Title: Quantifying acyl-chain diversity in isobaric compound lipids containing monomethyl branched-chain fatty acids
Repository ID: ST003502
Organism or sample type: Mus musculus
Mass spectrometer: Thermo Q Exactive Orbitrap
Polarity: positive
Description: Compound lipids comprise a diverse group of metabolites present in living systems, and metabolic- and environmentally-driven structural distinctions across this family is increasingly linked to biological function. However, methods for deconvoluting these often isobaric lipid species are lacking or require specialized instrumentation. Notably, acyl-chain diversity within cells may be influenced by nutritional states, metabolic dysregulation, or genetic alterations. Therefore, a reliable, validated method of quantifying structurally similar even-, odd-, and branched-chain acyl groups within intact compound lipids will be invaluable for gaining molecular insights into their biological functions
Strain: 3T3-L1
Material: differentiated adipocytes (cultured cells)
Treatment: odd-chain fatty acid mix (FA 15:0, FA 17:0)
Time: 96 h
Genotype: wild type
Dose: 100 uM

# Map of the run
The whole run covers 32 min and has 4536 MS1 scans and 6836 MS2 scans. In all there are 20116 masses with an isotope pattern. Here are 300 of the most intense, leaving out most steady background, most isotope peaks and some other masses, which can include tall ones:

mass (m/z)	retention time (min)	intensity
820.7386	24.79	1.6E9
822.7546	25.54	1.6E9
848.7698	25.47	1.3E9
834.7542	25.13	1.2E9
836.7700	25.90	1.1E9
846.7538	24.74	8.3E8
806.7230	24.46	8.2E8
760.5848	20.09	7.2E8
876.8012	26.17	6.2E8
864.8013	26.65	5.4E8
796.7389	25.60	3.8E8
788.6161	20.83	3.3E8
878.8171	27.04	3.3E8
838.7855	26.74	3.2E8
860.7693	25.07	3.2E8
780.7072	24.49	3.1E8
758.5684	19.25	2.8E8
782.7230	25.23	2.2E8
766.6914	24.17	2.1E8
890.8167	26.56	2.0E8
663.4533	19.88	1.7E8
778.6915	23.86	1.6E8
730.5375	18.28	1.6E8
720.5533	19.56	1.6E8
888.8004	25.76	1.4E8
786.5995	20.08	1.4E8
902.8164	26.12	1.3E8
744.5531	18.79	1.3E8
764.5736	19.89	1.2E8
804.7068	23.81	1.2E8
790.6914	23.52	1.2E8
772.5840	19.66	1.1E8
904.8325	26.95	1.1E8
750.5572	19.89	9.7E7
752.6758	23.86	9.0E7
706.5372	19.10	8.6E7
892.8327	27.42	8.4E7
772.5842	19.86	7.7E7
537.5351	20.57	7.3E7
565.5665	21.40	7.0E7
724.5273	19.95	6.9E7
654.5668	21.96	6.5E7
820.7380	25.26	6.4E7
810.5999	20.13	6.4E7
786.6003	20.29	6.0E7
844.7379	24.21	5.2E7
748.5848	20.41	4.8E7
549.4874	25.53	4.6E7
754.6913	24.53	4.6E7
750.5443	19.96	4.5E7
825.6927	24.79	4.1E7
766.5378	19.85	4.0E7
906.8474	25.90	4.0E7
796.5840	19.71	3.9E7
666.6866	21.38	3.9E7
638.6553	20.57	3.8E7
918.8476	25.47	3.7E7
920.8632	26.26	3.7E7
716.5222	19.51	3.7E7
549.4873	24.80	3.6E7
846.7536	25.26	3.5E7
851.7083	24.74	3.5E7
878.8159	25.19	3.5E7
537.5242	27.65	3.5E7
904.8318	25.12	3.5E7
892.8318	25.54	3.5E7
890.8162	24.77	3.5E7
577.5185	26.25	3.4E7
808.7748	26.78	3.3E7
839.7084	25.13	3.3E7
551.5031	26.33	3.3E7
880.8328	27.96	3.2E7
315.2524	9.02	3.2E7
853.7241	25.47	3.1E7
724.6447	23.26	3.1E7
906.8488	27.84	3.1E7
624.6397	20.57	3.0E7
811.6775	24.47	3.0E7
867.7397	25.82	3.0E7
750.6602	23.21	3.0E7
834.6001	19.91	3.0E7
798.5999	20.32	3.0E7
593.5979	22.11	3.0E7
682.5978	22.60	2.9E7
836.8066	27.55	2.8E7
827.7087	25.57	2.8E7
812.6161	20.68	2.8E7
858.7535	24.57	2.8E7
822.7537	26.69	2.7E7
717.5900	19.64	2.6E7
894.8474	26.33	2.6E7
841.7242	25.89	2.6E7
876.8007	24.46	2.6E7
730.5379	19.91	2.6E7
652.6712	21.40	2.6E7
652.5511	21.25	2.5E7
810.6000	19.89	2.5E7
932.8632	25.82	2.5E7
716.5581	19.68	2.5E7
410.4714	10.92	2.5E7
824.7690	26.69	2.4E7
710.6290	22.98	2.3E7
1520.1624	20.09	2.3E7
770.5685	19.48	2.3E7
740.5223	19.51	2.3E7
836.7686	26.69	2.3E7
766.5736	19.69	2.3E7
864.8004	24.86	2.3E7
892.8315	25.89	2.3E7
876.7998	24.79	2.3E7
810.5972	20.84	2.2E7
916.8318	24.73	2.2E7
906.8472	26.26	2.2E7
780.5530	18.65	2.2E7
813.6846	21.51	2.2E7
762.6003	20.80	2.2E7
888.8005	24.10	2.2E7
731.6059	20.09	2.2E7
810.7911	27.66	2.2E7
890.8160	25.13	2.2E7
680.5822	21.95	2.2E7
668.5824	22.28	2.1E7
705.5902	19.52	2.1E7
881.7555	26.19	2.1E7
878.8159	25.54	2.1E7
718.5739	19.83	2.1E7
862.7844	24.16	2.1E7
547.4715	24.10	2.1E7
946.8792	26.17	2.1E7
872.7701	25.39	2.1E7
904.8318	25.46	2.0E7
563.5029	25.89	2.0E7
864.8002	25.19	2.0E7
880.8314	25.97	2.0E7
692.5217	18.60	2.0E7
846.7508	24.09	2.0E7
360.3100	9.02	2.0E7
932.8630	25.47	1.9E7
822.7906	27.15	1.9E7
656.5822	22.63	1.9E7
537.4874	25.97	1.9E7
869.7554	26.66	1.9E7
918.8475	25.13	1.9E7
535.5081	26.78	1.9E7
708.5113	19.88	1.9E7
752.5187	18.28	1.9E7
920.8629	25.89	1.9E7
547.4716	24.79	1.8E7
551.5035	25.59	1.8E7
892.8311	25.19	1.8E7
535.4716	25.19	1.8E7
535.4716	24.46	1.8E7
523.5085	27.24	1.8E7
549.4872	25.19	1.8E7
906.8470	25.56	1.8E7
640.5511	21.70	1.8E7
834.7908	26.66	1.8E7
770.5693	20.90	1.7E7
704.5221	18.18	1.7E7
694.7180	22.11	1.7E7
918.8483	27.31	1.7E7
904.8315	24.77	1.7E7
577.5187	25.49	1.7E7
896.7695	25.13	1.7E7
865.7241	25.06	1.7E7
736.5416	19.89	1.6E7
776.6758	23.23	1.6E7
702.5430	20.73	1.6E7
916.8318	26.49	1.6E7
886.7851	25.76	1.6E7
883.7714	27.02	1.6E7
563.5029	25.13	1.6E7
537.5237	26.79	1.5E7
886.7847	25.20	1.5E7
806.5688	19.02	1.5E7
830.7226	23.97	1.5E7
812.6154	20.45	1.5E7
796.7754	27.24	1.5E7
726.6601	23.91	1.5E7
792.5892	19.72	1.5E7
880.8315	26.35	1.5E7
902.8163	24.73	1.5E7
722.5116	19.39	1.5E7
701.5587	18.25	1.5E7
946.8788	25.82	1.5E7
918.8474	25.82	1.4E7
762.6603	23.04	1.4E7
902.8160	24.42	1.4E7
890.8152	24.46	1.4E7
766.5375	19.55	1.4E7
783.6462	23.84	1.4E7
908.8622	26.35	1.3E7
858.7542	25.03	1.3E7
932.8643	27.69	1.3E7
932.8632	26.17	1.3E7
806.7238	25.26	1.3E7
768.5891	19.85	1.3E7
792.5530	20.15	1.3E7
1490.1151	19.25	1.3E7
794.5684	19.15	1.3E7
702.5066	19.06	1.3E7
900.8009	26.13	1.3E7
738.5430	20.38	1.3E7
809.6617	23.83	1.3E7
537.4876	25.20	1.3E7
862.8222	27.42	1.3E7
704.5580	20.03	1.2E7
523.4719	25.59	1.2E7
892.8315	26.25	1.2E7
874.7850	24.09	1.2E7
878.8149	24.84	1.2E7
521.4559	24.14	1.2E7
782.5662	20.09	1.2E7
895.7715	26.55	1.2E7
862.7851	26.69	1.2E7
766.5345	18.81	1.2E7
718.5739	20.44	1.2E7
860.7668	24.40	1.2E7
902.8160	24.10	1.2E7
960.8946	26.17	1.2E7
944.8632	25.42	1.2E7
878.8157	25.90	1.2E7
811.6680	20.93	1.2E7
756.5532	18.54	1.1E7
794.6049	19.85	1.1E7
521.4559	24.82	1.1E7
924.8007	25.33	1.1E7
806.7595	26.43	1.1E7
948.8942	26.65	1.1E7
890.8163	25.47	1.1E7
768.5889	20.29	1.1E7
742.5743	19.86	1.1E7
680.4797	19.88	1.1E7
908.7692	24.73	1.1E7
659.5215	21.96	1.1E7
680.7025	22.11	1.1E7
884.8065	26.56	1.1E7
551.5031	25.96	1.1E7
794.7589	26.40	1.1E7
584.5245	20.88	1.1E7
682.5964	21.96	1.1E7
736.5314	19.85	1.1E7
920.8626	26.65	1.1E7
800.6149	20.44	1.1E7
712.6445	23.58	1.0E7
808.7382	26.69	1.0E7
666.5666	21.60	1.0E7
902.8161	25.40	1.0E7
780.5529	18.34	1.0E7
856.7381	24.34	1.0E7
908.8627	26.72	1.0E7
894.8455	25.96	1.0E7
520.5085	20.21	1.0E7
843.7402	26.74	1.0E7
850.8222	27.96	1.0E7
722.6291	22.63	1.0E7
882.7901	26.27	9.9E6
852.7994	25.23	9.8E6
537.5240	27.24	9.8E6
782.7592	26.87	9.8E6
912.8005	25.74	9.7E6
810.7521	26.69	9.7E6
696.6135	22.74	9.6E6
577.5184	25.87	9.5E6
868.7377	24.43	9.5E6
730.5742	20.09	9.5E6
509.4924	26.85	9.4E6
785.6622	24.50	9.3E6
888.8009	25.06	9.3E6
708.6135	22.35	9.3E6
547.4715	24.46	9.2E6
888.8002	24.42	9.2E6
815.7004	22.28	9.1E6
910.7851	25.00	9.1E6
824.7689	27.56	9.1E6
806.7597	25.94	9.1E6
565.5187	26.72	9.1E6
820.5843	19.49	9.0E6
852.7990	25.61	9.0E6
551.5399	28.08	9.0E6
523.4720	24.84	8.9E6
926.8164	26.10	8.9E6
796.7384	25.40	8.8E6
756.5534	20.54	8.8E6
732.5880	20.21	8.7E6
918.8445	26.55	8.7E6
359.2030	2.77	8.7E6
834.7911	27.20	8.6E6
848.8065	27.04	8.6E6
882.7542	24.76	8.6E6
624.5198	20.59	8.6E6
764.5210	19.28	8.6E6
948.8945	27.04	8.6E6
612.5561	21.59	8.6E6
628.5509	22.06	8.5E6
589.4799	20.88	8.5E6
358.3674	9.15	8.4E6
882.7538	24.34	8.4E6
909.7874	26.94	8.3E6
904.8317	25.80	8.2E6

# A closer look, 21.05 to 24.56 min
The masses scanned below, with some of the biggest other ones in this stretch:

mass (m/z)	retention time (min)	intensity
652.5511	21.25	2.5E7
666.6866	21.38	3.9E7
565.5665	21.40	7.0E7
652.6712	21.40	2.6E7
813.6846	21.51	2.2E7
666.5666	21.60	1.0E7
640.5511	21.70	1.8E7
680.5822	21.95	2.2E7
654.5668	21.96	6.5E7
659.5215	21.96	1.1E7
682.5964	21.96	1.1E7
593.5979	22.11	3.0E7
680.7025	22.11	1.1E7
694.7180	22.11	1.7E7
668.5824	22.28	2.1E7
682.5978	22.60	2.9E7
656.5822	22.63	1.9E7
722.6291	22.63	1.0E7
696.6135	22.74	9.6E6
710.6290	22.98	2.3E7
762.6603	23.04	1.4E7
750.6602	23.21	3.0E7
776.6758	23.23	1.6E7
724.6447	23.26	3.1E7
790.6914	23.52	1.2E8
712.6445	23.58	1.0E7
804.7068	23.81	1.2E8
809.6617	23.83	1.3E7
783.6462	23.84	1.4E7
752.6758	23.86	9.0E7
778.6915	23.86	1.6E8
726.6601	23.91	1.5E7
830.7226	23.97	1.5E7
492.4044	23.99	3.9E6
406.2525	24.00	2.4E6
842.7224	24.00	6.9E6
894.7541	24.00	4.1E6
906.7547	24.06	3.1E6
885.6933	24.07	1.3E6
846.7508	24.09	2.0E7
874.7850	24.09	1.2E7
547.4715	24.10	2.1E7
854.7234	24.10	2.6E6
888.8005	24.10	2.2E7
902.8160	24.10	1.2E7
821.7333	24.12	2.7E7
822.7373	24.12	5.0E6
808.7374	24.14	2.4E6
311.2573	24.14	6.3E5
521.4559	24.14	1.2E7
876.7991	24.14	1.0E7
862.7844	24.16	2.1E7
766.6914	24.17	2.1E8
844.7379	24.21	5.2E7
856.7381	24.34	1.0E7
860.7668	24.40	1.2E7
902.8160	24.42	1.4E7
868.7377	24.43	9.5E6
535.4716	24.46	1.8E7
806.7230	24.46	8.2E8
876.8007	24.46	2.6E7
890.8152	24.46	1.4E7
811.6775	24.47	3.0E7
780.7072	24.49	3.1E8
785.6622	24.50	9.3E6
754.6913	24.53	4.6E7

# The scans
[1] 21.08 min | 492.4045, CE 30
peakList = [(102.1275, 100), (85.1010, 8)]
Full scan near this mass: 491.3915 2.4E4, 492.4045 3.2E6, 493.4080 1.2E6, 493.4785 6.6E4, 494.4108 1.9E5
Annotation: Best ion formula, uncertain: C30H54NO4+.
Peak assignments:
- m/z 85.1010 C6H13+

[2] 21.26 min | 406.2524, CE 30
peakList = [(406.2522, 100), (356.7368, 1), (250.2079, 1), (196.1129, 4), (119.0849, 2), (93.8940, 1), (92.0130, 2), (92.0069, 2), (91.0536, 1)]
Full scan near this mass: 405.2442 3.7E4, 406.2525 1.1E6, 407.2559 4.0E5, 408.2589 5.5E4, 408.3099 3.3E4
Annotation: Best ion formula, uncertain: C30H32N+. A better scan would help confirm this.

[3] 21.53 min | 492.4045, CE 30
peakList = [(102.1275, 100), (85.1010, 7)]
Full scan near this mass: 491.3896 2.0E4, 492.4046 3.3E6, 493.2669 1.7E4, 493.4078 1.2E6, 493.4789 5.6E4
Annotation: Best ion formula, uncertain: C30H54NO4+.
Peak assignments:
- m/z 85.1010 C6H13+

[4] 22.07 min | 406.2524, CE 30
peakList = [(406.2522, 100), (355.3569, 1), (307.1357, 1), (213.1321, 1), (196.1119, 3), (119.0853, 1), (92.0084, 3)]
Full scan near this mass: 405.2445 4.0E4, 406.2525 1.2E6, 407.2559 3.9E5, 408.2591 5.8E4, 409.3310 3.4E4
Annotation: Likely diAMS, CC(C)(c1ccccc1)c1ccc(Nc2ccc(C(C)(C)c3ccccc3)cc2)cc1 or a close isomer (C30H31N, [M+H]+). Class: Benzene and substituted derivatives.
Peak assignments:
- m/z 406.2522 C30H32N+ (precursor)
- m/z 307.1357 C23H17N+•
- m/z 196.1119 C14H14N+
- m/z 119.0853 C9H11+
Structure candidates for C30H31N [M+H]+, most likely first:
- 0.26 diAMS, CC(C)(c1ccccc1)c1ccc(Nc2ccc(C(C)(C)c3ccccc3)cc2)cc1
- 0.03 Cc1ccc(N(c2ccc(C)cc2)c2ccc(-c3ccc(C(C)(C)C)cc3)cc2)cc1
- 0.03 CCCCc1ccc(-c2ccc(N(c3ccc(C)cc3)c3ccc(C)cc3)cc2)cc1
- 0.68 something else

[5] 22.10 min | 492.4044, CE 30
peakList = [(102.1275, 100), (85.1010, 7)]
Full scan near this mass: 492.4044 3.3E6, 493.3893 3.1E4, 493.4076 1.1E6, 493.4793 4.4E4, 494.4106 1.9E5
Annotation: Best ion formula, uncertain: C30H54NO4+.
Peak assignments:
- m/z 85.1010 C6H13+

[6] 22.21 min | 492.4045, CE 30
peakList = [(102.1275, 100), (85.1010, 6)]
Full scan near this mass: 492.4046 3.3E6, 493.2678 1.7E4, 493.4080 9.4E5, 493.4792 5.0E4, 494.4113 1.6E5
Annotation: Best ion formula, uncertain: C30H54NO4+.
Peak assignments:
- m/z 85.1010 C6H13+

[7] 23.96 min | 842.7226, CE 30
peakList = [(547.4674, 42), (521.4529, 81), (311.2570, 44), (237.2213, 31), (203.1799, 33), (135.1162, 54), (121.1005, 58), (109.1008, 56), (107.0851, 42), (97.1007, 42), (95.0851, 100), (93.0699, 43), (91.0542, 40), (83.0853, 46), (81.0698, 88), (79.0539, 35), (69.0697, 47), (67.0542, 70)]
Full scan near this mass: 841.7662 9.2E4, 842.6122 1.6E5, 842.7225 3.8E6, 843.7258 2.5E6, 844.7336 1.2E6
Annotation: triacylglycerol; TG 50:5; C53H92O6; [M+NH4]+. Only the total of carbons and double bonds is known.
Peak assignments:
- m/z 311.2570 C19H35O3+
- m/z 237.2213 C16H29O+
- m/z 203.1799 C15H23+
- m/z 135.1162 C10H15+
- m/z 121.1005 C9H13+
- m/z 109.1008 C8H13+
- m/z 107.0851 C8H11+
- m/z 97.1007 C7H13+
- m/z 95.0851 C7H11+
- m/z 93.0699 C7H9+
- m/z 91.0542 C7H7+
- m/z 83.0853 C6H11+
- m/z 81.0698 C6H9+
- m/z 79.0539 C6H7+
- m/z 69.0697 C5H9+
- m/z 67.0542 C5H7+

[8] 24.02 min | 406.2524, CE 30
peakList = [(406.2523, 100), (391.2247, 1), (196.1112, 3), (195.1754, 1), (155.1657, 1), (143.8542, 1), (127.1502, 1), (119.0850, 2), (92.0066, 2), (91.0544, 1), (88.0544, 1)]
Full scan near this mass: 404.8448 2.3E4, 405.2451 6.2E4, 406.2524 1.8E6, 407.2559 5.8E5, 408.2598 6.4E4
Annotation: Tentatively diAMS, CC(C)(c1ccccc1)c1ccc(Nc2ccc(C(C)(C)c3ccccc3)cc2)cc1 (C30H31N, [M+H]+). Class: Benzene and substituted derivatives.
Peak assignments:
- m/z 406.2523 C30H32N+ (precursor)
- m/z 196.1112 C14H14N+
- m/z 119.0850 C9H11+
- m/z 91.0544 C7H7+
Structure candidates for C30H31N [M+H]+, most likely first:
- 0.67 diAMS, CC(C)(c1ccccc1)c1ccc(Nc2ccc(C(C)(C)c3ccccc3)cc2)cc1
- 0.33 something else

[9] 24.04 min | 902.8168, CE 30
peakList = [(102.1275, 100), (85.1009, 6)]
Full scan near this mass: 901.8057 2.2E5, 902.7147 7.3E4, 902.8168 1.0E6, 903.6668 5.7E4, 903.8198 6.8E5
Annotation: The ion is C57H108NO6+. Class: Glycerolipids.
Peak assignments:
- m/z 85.1009 C6H13+

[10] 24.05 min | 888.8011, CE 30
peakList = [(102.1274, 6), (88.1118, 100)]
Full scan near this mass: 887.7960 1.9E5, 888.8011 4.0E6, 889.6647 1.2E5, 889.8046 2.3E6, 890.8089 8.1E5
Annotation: Best ion formula, uncertain: C56H106NO6+.

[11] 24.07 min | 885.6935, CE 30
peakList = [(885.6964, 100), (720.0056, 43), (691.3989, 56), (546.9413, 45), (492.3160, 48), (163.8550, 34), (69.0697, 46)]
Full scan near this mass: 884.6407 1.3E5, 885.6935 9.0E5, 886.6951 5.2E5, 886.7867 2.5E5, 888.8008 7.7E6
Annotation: The ion is C56H94NaO6+. Another ion of the same compound would help confirm this. Much of the strong signal is not assigned to this ion.

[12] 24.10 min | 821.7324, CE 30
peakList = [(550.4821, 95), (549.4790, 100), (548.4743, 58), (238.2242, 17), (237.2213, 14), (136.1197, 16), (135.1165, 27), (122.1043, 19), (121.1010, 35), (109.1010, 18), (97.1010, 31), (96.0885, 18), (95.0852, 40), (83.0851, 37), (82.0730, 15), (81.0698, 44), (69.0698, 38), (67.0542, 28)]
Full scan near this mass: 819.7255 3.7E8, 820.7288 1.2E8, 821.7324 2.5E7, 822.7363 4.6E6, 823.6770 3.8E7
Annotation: Best ion formula, uncertain: C50H97N2O6+. Another ion of the same compound would help confirm this.
Peak assignments:
- m/z 550.4821 C34H64NO4+
- m/z 237.2213 C16H29O+
- m/z 135.1165 C10H15+
- m/z 121.1010 C9H13+
- m/z 109.1010 C8H13+
- m/z 97.1010 C7H13+
- m/z 95.0852 C7H11+
- m/z 83.0851 C6H11+
- m/z 81.0698 C6H9+
- m/z 69.0698 C5H9+
- m/z 67.0542 C5H7+

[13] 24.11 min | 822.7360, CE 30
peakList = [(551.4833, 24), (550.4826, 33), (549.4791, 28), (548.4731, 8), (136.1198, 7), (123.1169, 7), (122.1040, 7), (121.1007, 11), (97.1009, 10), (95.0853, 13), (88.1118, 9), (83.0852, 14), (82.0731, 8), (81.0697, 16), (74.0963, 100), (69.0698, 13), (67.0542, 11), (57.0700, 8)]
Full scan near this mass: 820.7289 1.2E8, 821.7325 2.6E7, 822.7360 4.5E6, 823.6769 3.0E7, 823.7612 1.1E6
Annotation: By mass alone: 123.1169 C9H15+, 121.1007 C9H13+, 97.1009 C7H13+, 95.0853 C7H11+, 88.1118 C5H14N+, 83.0852 C6H11+, 81.0697 C6H9+, 74.0963 C4H12N+, 69.0698 C5H9+, 67.0542 C5H7+, 57.0700 C4H9+.

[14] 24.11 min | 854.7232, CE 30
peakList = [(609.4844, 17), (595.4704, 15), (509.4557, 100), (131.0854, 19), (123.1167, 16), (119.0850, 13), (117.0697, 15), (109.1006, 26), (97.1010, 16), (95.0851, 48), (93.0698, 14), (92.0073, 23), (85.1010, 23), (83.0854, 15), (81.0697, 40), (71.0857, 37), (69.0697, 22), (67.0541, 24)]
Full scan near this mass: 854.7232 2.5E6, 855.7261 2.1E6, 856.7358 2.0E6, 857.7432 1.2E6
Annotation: Best ion formula, uncertain: C54H96NO6+.
Peak assignments:
- m/z 609.4844 C40H65O4+
- m/z 595.4704 C39H63O4+
- m/z 509.4557 C32H61O4+
- m/z 131.0854 C10H11+
- m/z 123.1167 C9H15+
- m/z 119.0850 C9H11+
- m/z 117.0697 C9H9+
- m/z 109.1006 C8H13+
- m/z 97.1010 C7H13+
- m/z 95.0851 C7H11+
- m/z 93.0698 C7H9+
- m/z 85.1010 C6H13+
- m/z 83.0854 C6H11+
- m/z 81.0697 C6H9+
- m/z 71.0857 C5H11+
- m/z 69.0697 C5H9+
- m/z 67.0541 C5H7+

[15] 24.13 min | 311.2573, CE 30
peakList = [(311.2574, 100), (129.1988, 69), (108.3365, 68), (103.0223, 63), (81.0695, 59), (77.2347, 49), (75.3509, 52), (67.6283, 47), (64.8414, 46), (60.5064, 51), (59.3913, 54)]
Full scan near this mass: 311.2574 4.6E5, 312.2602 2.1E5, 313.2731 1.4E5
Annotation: The ion is C19H35O3+. A better scan would help confirm this. Much of the strong signal is not assigned to this ion.

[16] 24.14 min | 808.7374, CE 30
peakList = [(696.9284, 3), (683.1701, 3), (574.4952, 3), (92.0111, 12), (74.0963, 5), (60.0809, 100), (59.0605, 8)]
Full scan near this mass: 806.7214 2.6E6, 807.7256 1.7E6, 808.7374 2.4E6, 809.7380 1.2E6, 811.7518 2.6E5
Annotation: The ion is C50H98NO6+. A better scan would help confirm this.
Peak assignments:
- m/z 74.0963 C4H12N+
- m/z 60.0809 C3H10N+

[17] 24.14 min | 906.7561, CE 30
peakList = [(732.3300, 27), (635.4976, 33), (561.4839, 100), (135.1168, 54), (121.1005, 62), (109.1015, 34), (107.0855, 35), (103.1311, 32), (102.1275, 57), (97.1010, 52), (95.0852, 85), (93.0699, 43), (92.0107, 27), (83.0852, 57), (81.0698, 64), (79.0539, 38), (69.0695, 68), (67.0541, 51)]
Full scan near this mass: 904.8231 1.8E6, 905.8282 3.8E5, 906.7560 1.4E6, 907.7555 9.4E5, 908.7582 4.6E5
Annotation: The ion is C58H100NO6+. Class: Glycerolipids.
Peak assignments:
- m/z 135.1168 C10H15+
- m/z 121.1005 C9H13+
- m/z 109.1015 C8H13+
- m/z 107.0855 C8H11+
- m/z 97.1010 C7H13+
- m/z 95.0852 C7H11+
- m/z 93.0699 C7H9+
- m/z 83.0852 C6H11+
- m/z 81.0698 C6H9+
- m/z 79.0539 C6H7+
- m/z 69.0695 C5H9+
- m/z 67.0541 C5H7+

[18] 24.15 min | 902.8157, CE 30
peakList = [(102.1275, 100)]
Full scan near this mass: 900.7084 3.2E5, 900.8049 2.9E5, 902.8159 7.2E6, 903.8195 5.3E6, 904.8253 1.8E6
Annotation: The ion is C57H108NO6+. Class: Glycerolipids.

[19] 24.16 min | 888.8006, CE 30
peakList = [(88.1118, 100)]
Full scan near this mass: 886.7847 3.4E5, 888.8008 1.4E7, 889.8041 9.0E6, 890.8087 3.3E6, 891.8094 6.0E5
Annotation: Best ion formula, uncertain: C56H106NO6+.

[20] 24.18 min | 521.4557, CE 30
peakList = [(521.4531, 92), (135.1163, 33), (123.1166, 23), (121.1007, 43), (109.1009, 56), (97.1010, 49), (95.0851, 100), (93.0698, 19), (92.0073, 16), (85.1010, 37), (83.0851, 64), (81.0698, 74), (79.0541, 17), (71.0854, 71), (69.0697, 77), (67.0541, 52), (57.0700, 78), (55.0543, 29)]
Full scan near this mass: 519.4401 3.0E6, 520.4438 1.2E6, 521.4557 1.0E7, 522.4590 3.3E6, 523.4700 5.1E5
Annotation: The ion is C33H61O4+. Class: Glycerolipids.
Peak assignments:
- m/z 521.4531 C33H61O4+ (precursor)
- m/z 135.1163 C10H15+
- m/z 123.1166 C9H15+
- m/z 121.1007 C9H13+
- m/z 109.1009 C8H13+
- m/z 97.1010 C7H13+
- m/z 95.0851 C7H11+
- m/z 93.0698 C7H9+
- m/z 85.1010 C6H13+
- m/z 83.0851 C6H11+
- m/z 81.0698 C6H9+
- m/z 79.0541 C6H7+
- m/z 71.0854 C5H11+
- m/z 69.0697 C5H9+
- m/z 67.0541 C5H7+
- m/z 57.0700 C4H9+
- m/z 55.0543 C4H7+

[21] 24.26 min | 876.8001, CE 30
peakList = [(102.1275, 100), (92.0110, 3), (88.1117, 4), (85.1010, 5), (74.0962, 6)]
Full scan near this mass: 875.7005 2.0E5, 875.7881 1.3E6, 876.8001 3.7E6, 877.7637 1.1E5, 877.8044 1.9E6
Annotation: Best ion formula, uncertain: C55H106NO6+. Class: Glycerolipids.
Peak assignments:
- m/z 85.1010 C6H13+

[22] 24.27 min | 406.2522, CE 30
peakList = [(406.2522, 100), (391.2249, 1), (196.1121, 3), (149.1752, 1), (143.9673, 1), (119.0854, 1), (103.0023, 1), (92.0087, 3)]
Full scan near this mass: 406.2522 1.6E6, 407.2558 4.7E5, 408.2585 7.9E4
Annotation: The ion is C30H32N+. A better scan would help confirm this.

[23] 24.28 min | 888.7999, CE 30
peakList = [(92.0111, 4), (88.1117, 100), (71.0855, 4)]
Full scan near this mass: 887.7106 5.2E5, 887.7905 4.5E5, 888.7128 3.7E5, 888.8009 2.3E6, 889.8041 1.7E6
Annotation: Best ion formula, uncertain: C56H106NO6+. Class: Glycerolipids.

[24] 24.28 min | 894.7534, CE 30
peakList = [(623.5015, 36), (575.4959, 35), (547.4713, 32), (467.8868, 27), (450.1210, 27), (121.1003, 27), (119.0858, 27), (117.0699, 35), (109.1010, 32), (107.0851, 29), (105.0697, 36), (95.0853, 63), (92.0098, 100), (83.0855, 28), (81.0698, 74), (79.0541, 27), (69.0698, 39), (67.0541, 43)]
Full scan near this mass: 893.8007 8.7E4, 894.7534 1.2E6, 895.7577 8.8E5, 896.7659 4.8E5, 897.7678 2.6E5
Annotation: Best ion formula, uncertain: C57H100NO6+.
Peak assignments:
- m/z 623.5015 C41H67O4+
- m/z 547.4713 C35H63O4+
- m/z 121.1003 C9H13+
- m/z 119.0858 C9H11+
- m/z 117.0699 C9H9+
- m/z 109.1010 C8H13+
- m/z 107.0851 C8H11+
- m/z 105.0697 C8H9+
- m/z 95.0853 C7H11+
- m/z 83.0855 C6H11+
- m/z 81.0698 C6H9+
- m/z 79.0541 C6H7+
- m/z 69.0698 C5H9+
- m/z 67.0541 C5H7+

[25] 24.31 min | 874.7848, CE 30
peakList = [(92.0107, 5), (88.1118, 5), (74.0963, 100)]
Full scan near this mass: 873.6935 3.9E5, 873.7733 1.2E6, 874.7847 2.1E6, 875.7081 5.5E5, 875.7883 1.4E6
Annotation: Best ion formula, uncertain: C55H104NO6+.

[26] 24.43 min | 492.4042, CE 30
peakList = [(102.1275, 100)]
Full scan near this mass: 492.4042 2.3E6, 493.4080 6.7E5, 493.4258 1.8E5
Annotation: Best ion formula, uncertain: C30H54NO4+.

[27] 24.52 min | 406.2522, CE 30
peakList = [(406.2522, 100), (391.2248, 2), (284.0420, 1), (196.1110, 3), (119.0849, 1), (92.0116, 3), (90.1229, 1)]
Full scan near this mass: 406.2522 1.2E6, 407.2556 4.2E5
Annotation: The ion is C30H32N+. A better scan would help confirm this.

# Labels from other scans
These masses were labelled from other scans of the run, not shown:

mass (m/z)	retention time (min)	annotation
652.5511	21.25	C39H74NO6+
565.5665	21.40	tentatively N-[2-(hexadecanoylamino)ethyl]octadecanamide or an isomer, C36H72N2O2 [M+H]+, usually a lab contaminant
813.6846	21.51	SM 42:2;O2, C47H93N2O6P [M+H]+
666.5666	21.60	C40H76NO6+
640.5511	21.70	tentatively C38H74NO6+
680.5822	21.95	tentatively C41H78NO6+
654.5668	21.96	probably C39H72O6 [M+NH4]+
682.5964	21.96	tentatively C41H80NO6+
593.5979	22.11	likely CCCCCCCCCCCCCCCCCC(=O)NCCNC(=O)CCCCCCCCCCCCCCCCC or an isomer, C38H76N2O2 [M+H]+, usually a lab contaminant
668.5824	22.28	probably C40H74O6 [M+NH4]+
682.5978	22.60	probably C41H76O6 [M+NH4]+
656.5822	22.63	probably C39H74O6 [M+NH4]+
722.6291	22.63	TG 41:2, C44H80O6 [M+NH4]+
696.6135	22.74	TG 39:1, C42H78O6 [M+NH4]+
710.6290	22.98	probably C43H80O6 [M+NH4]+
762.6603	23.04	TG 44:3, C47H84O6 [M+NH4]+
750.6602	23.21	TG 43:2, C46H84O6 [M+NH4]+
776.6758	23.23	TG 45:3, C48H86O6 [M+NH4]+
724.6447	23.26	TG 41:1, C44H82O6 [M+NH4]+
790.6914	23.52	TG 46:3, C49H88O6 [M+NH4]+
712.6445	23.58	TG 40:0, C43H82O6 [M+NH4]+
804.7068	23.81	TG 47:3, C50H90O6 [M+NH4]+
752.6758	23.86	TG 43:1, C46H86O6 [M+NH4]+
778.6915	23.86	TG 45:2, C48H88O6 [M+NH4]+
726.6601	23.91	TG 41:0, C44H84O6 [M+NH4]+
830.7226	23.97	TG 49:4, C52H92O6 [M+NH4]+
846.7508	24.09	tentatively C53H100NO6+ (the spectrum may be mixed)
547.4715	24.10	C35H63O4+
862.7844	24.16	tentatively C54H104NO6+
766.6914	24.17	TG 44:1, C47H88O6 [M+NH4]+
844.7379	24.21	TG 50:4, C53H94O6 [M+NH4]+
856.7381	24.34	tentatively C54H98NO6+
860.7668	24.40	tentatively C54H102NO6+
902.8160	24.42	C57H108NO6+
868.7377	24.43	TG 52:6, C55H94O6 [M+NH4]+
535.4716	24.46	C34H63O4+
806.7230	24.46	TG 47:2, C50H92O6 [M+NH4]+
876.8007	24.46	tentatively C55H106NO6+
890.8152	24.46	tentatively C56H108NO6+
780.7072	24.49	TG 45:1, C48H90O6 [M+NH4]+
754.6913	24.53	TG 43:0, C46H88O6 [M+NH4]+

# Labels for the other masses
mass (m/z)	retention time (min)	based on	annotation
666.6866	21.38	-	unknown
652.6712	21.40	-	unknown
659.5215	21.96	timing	probably [M+Na]+ of the molecule that gives 654.5668 (C39H72O6)
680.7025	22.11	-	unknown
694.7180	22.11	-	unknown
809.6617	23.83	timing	probably [M+Na]+ of the molecule that gives 804.7068 (TG 47:3)
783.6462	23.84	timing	probably [M+Na]+ of the molecule that gives 778.6915 (TG 45:2)
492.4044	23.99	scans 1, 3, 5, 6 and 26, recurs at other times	tentatively C30H54NO4+ (perhaps background, or a peak's tail)
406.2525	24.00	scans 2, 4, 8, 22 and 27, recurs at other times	likely diAMS or an isomer, C30H31N [M+H]+, usually a lab contaminant (perhaps background, or a peak's tail)
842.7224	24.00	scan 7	TG 50:5, C53H92O6 [M+NH4]+
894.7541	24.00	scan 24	tentatively C57H100NO6+
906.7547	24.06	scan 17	C58H100NO6+
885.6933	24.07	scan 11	probably C56H94NaO6+ (the spectrum may be mixed)
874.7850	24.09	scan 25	tentatively C55H104NO6+
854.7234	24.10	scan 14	tentatively C54H96NO6+
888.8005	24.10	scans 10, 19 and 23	tentatively C56H106NO6+
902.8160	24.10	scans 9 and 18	C57H108NO6+
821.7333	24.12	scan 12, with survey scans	probably an isotope peak of 818.7226, and not the ion that its scan alone suggests
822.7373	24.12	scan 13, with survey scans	probably an isotope peak of 818.7226
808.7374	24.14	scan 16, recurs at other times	probably C50H98NO6+ (perhaps background, or a peak's tail)
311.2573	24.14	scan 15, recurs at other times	probably C19H35O3+ (the spectrum may be mixed) (perhaps background, or a peak's tail)
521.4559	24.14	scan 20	C33H61O4+
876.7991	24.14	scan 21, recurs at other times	tentatively C55H106NO6+ (perhaps background, or a peak's tail)
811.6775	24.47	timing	probably [M+Na]+ of the molecule that gives 806.7230 (TG 47:2)
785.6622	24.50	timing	probably [M+Na]+ of the molecule that gives 780.7072 (TG 45:1)

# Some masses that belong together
- At 21.96 min, 2 masses probably come from one molecule, C39H72O6: 654.5668 [M+NH4]+ and 659.5215 [M+Na]+.
- At 23.81 min, 2 masses probably come from one molecule, TG 47:3 (C50H90O6): 804.7068 [M+NH4]+ and 809.6617 [M+Na]+.
- At 23.86 min, 2 masses probably come from one molecule, TG 45:2 (C48H88O6): 778.6915 [M+NH4]+ and 783.6462 [M+Na]+.
- At 24.46 min, 2 masses probably come from one molecule, TG 47:2 (C50H92O6): 806.7230 [M+NH4]+ and 811.6775 [M+Na]+.
- At 24.49 min, 2 masses probably come from one molecule, TG 45:1 (C48H90O6): 780.7072 [M+NH4]+ and 785.6622 [M+Na]+.